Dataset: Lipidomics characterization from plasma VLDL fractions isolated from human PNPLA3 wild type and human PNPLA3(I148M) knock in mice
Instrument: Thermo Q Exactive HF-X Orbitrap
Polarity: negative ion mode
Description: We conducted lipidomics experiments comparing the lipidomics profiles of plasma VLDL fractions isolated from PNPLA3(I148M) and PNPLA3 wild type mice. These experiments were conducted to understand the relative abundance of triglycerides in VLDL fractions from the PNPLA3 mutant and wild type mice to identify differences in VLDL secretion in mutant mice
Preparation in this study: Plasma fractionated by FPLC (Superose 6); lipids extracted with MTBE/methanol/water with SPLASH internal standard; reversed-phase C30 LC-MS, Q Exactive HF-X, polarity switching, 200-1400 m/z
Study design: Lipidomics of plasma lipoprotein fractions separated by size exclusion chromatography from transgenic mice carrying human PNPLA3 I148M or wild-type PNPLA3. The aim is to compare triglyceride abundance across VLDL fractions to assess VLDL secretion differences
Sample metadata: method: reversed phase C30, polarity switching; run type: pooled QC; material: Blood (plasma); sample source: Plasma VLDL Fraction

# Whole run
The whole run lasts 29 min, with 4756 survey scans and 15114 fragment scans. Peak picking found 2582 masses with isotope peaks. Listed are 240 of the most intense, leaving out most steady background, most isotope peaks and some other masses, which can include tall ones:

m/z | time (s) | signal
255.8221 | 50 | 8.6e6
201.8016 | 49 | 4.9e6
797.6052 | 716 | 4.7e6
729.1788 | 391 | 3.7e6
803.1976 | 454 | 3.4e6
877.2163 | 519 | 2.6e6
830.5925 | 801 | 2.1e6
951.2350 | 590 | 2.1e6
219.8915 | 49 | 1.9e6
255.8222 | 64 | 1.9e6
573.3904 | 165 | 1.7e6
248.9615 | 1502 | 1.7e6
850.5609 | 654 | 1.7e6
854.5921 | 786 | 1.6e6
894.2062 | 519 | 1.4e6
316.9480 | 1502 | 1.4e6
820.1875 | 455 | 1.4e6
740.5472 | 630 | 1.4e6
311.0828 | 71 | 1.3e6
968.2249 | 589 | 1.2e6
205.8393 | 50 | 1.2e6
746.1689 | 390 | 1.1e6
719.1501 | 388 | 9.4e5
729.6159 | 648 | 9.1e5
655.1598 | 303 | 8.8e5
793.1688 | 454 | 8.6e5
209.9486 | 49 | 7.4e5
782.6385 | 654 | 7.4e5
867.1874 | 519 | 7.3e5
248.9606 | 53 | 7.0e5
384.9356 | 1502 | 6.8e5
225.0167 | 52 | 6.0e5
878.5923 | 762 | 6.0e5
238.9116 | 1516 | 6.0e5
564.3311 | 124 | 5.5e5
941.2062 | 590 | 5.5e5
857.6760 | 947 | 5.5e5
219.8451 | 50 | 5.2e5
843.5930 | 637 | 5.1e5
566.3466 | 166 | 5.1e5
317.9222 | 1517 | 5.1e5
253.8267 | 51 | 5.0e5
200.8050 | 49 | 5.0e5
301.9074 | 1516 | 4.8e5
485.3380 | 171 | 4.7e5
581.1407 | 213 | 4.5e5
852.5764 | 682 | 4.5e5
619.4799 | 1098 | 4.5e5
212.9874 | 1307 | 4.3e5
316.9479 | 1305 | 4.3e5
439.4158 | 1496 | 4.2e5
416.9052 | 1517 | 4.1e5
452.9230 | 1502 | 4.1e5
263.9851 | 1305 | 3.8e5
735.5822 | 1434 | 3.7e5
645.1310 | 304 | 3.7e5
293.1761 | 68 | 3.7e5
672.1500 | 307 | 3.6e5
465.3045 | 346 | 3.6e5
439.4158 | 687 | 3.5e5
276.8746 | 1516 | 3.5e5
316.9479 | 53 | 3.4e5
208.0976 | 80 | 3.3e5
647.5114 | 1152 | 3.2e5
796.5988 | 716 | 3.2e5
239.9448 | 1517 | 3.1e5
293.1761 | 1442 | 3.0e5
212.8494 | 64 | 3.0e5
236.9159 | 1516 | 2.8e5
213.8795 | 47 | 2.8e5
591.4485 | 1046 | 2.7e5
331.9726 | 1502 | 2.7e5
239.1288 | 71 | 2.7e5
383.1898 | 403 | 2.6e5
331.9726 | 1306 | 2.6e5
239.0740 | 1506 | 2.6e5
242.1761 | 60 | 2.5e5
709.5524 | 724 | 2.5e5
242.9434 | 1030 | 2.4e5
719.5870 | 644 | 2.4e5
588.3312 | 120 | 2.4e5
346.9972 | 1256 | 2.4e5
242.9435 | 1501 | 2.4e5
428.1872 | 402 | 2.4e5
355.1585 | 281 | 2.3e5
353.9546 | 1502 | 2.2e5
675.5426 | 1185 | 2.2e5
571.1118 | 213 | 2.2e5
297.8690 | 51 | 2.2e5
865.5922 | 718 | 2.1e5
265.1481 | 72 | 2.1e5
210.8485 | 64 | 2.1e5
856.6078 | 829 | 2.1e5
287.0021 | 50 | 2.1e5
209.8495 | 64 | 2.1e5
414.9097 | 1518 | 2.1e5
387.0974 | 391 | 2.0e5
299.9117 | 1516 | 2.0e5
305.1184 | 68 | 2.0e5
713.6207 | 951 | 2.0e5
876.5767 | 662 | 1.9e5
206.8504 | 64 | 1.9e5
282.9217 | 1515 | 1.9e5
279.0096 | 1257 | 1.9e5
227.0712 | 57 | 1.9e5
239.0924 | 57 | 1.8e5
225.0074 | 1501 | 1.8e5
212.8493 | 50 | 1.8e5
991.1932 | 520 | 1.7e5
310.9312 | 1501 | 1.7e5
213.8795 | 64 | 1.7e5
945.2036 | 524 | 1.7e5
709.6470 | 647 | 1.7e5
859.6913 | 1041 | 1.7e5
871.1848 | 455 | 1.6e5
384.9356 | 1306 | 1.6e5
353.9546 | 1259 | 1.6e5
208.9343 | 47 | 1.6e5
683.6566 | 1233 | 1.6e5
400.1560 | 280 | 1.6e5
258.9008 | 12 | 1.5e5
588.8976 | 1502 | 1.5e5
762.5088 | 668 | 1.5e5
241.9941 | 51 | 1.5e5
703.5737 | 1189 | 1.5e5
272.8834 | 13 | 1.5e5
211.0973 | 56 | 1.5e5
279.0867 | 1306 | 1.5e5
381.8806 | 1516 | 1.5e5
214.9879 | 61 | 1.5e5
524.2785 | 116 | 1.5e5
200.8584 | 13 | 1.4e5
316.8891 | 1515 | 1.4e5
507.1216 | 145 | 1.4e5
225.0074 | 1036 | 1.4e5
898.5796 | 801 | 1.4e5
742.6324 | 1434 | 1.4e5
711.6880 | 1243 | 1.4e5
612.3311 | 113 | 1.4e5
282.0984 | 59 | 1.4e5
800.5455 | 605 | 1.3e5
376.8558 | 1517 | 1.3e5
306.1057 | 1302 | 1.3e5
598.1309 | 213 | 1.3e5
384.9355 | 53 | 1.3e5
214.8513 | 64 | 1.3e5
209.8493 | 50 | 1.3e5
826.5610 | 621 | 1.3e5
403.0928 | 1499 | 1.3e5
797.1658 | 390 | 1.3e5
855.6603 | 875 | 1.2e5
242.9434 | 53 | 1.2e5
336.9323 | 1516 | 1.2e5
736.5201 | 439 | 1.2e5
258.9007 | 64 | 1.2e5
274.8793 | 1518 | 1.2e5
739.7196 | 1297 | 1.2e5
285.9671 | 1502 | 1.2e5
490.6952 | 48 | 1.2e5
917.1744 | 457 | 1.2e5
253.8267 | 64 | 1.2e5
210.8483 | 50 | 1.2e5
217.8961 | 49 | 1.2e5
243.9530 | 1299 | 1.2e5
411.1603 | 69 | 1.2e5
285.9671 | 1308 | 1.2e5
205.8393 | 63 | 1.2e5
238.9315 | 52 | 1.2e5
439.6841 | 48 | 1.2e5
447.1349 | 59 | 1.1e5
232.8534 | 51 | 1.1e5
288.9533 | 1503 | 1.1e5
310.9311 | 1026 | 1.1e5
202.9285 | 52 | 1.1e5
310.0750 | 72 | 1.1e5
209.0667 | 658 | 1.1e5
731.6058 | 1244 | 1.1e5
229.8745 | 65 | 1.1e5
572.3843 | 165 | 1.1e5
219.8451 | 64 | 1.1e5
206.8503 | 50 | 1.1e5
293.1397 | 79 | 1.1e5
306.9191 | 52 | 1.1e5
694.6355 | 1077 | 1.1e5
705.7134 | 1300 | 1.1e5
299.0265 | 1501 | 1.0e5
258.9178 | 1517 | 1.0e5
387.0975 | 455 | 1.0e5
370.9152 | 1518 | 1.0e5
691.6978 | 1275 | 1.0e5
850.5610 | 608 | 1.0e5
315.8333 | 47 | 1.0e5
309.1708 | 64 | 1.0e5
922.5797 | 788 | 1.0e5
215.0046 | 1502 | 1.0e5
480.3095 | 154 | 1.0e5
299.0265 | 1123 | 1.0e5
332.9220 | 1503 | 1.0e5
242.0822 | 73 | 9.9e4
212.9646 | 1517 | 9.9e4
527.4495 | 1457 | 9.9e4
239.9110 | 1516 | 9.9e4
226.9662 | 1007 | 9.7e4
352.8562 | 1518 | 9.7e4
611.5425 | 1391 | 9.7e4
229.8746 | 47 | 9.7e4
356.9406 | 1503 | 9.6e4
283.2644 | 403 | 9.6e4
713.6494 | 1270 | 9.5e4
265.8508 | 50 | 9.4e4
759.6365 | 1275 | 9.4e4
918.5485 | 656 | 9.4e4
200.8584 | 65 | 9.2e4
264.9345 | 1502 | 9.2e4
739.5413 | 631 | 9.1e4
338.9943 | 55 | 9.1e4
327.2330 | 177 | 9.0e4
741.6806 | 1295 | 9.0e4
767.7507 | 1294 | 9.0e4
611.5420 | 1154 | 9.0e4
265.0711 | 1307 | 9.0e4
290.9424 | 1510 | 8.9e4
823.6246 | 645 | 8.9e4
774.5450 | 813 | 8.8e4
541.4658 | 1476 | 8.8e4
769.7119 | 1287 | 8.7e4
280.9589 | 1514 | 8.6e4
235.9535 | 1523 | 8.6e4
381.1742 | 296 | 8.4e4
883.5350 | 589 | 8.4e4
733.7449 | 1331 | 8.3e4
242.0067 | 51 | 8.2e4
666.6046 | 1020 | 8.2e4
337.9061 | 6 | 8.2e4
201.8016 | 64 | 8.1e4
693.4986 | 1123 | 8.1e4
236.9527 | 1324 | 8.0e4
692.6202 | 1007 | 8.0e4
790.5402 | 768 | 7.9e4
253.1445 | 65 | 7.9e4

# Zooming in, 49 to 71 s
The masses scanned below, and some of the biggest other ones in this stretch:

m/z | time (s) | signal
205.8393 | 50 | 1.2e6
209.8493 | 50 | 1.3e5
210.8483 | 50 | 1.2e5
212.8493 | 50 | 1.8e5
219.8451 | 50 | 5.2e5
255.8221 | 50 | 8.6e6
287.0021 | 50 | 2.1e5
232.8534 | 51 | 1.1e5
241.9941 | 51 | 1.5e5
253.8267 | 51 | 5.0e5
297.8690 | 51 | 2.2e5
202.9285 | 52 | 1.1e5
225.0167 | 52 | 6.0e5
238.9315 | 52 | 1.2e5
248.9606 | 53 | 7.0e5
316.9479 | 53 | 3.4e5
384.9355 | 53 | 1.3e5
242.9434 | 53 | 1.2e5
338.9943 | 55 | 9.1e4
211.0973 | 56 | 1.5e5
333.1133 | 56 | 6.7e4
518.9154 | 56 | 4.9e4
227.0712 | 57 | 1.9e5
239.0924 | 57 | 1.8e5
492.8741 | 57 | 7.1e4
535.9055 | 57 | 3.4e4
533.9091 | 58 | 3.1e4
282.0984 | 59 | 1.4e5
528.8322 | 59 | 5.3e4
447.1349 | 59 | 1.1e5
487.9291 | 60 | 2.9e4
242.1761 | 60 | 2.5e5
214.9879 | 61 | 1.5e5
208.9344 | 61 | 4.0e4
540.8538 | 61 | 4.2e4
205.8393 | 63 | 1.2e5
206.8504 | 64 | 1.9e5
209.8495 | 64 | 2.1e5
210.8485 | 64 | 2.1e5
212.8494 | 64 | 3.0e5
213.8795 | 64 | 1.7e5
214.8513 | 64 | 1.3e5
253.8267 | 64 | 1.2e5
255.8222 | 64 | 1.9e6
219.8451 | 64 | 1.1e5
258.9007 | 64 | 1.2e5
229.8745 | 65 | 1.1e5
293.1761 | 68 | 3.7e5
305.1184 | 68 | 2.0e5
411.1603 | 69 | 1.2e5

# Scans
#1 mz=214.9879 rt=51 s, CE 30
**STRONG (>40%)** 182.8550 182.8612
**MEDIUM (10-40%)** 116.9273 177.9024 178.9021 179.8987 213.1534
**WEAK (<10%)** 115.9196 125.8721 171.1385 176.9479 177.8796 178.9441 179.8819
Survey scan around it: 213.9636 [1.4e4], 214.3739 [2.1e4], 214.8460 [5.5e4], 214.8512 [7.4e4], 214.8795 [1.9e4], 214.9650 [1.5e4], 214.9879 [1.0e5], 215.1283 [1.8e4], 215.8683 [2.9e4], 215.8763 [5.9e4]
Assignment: Likely inorganic or metal-containing ion. Estimated probability 0.80. The spectrum may be mixed.

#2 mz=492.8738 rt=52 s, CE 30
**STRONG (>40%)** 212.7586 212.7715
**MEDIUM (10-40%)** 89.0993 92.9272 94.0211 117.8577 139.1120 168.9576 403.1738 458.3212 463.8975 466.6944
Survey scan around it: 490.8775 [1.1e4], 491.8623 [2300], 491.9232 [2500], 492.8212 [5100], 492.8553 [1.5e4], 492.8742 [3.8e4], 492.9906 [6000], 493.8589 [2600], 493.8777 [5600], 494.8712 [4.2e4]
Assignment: Likely inorganic or metal-containing ion. Estimated probability 0.65.

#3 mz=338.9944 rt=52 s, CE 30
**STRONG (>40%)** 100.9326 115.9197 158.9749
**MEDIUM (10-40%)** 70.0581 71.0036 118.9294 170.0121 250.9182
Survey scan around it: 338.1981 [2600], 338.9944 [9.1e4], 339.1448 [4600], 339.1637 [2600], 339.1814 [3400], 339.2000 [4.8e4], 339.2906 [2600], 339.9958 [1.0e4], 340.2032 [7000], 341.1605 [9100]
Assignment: Likely inorganic or metal-containing ion. Estimated probability 0.65.

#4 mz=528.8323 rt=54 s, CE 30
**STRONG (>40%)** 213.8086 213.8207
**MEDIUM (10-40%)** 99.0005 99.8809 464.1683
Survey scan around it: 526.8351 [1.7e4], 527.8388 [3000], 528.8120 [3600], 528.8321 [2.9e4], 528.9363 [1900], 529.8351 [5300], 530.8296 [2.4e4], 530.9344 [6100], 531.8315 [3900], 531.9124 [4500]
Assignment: Likely inorganic or metal-containing ion. Estimated probability 0.65.

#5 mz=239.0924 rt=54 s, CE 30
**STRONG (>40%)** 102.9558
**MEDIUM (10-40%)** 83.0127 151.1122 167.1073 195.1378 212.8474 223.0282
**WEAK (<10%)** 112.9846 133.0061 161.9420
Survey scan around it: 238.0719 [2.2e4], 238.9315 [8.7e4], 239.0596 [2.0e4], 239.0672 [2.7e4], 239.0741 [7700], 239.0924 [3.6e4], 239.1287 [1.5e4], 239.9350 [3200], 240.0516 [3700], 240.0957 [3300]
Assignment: The ion is C12H15O5-. This scan alone may not settle the call. Much of the strong signal is not assigned to this ion. The spectrum may be mixed.

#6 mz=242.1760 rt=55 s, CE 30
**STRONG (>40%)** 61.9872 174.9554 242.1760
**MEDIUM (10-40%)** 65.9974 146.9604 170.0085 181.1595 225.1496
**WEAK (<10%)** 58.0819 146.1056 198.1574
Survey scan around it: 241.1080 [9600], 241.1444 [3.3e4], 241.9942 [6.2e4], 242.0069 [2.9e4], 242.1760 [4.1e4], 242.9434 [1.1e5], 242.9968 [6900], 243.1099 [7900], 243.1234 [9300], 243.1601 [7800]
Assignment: Best ion formula, uncertain: C13H24NO3-. This spectrum alone may not be enough to confirm it. The spectrum may be mixed.

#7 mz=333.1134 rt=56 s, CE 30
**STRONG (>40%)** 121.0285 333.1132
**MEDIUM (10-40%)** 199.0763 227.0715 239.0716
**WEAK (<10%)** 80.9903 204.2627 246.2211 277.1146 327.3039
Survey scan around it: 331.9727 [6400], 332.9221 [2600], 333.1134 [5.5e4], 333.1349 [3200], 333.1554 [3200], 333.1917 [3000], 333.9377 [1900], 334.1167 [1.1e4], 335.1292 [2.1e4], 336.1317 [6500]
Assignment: The ion is C21H17O4-. Estimated probability 0.90.
Peak assignments:
  121.0285 = C7H5O2-
  199.0763 = C13H11O2-
  227.0715 = C14H11O3-
  239.0716 = C15H11O3- loss of C6H6O
  333.1132 = C21H17O4- (precursor)

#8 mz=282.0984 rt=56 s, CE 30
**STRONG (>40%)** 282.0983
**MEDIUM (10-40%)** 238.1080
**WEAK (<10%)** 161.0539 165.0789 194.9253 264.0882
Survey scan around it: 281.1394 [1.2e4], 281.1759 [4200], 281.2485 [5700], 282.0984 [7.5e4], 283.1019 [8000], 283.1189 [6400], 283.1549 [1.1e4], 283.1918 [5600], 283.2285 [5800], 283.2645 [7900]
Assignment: Likely formula C13H17NO6 ([M-H]-, ion C13H16NO6-). Estimated probability 0.73.
Peak assignments:
  165.0789 = C9H11NO2-•
  238.1080 = C12H16NO4- loss of CO2
  264.0882 = C13H14NO5- loss of H2O
  282.0983 = C13H16NO6- (precursor)

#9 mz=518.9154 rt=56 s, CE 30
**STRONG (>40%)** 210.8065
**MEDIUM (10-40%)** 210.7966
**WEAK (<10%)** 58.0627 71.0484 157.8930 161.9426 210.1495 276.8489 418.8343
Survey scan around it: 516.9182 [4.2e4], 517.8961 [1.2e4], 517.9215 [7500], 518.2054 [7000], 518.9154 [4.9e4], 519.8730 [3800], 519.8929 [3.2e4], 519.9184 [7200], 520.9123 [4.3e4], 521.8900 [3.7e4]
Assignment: Likely inorganic or metal-containing ion. Estimated probability 0.65.

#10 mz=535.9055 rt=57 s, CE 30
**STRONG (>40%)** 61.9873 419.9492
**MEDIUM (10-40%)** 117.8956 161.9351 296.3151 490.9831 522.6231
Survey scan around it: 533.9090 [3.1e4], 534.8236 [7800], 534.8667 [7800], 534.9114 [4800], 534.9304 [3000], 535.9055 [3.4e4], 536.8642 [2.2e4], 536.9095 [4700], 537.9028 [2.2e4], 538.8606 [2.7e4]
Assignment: Likely inorganic or metal-containing ion. Estimated probability 0.65.

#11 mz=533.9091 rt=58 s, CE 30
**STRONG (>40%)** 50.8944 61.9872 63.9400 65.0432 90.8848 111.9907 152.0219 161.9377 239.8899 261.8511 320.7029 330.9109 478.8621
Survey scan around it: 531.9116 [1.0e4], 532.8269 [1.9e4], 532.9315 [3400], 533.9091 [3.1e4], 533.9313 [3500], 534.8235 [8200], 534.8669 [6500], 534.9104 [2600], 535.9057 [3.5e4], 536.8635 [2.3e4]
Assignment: Likely inorganic or metal-containing ion. Estimated probability 0.65.

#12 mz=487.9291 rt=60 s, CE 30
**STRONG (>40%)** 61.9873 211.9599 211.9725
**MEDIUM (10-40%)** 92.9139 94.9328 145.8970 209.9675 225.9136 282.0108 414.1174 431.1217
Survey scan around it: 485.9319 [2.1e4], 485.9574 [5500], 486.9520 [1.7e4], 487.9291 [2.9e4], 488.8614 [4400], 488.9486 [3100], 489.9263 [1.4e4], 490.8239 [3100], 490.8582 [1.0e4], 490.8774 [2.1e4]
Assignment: Likely inorganic or metal-containing ion. Estimated probability 0.65.

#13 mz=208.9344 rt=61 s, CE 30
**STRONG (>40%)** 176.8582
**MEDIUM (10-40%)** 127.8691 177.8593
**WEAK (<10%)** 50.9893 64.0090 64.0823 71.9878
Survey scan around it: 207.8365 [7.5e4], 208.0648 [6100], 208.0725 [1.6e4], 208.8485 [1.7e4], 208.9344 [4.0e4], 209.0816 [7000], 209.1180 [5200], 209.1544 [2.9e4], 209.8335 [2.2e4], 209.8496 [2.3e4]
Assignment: Likely inorganic or metal-containing ion. Estimated probability 0.65. The spectrum may be mixed.

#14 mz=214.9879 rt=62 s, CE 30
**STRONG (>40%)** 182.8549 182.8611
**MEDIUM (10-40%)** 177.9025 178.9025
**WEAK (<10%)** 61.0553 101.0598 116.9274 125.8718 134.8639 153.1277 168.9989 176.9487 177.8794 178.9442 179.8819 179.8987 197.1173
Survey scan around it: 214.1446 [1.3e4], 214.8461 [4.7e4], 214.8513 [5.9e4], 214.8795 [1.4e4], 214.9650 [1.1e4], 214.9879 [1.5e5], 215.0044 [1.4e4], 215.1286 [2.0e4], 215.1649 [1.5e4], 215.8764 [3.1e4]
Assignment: Likely inorganic or metal-containing ion. Estimated probability 0.80. The spectrum may be mixed.

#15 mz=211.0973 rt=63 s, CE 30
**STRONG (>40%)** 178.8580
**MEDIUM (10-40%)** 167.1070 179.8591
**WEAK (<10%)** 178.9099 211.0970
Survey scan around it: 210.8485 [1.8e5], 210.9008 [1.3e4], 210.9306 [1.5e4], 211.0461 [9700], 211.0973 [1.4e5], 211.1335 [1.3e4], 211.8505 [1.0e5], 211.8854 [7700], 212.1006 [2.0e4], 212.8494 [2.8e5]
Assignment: The ion is C11H15O4-. This scan alone may not settle the call. Much of the strong signal is not assigned to this ion. The spectrum may be mixed.

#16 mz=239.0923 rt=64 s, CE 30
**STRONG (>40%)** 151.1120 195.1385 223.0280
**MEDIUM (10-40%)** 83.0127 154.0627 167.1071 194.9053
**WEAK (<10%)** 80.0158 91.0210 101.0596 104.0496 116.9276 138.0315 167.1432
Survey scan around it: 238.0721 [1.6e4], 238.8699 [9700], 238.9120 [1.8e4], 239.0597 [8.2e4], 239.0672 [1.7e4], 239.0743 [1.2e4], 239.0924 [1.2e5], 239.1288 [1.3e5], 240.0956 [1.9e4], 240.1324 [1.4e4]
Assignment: The ion is C12H15O5-. This scan alone may not settle the call. Much of the strong signal is not assigned to this ion. The spectrum may be mixed.

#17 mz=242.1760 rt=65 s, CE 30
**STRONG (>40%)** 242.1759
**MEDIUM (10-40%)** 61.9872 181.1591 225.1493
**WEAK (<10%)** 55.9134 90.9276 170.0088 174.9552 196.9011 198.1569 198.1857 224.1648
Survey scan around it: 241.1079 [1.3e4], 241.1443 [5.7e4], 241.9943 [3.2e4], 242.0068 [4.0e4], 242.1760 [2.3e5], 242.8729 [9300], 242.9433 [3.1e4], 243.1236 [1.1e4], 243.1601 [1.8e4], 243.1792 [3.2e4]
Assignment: Best ion formula, uncertain: C13H24NO3-. This spectrum alone may not be enough to confirm it. Estimated probability 0.68.
Peak assignments:
  181.1591 = C12H21O- loss of CH3NO2
  198.1857 = C12H24NO- loss of CO2
  224.1648 = C13H22NO2- loss of H2O
  225.1493 = C13H21O3- loss of NH3
  242.1759 = C13H24NO3- (precursor)

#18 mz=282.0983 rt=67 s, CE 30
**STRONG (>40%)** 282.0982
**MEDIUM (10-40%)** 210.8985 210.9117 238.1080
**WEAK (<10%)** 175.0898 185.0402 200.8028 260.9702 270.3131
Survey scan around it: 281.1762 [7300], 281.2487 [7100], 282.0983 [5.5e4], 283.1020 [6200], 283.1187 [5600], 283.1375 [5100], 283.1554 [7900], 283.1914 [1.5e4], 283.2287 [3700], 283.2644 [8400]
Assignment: The ion is C13H16NO6-. This scan alone may not settle the call.

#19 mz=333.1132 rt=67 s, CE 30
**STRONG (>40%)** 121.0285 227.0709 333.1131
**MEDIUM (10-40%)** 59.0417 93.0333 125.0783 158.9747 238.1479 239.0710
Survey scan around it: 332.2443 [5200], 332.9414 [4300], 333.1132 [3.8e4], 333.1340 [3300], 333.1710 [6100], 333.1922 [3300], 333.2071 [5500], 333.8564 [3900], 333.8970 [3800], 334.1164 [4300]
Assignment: Best ion formula, uncertain: C21H17O4-. This scan alone may not settle the call. Estimated probability 0.88.
Peak assignments:
  121.0285 = C7H5O2-
  227.0709 = C14H11O3-
  239.0710 = C15H11O3- loss of C6H6O
  333.1131 = C21H17O4- (precursor)

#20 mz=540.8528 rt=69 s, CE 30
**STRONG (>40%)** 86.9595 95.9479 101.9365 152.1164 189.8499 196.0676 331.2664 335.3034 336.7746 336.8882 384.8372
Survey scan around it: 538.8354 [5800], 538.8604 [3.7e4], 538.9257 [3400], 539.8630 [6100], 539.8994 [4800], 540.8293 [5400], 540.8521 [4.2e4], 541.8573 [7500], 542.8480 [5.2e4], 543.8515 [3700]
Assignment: Likely inorganic or metal-containing ion. Estimated probability 0.65.

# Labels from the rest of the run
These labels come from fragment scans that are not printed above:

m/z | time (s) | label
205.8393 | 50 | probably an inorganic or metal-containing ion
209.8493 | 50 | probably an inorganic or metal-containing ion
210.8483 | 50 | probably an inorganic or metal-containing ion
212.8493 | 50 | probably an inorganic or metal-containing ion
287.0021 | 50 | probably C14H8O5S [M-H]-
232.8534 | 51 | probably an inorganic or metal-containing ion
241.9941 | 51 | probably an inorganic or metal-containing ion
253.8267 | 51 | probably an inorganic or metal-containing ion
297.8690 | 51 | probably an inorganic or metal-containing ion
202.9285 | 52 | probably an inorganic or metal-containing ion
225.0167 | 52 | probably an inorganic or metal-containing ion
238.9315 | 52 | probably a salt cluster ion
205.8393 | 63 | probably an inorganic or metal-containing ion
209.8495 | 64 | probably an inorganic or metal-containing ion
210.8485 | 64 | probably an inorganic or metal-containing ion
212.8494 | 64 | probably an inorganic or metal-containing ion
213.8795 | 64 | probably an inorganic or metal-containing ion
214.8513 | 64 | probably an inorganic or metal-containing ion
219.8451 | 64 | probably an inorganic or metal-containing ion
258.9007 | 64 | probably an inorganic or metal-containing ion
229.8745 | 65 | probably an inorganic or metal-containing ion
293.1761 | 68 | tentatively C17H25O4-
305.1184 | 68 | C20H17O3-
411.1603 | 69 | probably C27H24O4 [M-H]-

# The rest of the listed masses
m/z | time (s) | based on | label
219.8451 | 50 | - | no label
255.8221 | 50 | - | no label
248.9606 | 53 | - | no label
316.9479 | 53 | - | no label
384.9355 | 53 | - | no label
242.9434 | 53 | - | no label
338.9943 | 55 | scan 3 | probably an inorganic or metal-containing ion
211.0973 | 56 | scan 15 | probably C11H15O4- (the spectrum may be mixed)
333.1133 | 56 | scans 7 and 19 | C21H17O4-
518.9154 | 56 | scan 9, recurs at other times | probably an inorganic or metal-containing ion (perhaps background, or a peak's tail)
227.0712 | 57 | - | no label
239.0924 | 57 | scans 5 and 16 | probably C12H15O5- (the spectrum may be mixed)
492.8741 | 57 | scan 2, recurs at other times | probably an inorganic or metal-containing ion (perhaps background, or a peak's tail)
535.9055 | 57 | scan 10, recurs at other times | probably an inorganic or metal-containing ion (perhaps background, or a peak's tail)
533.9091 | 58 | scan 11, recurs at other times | probably an inorganic or metal-containing ion (perhaps background, or a peak's tail)
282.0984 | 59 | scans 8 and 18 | probably C13H17NO6 [M-H]-
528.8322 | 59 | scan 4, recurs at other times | probably an inorganic or metal-containing ion (perhaps background, or a peak's tail)
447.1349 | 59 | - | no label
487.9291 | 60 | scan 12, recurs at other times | probably an inorganic or metal-containing ion (perhaps background, or a peak's tail)
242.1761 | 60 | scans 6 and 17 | tentatively C13H24NO3- (the spectrum may be mixed)
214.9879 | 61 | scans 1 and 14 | probably an inorganic or metal-containing ion
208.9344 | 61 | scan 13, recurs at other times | probably an inorganic or metal-containing ion (perhaps background, or a peak's tail)
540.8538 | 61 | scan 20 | probably an inorganic or metal-containing ion
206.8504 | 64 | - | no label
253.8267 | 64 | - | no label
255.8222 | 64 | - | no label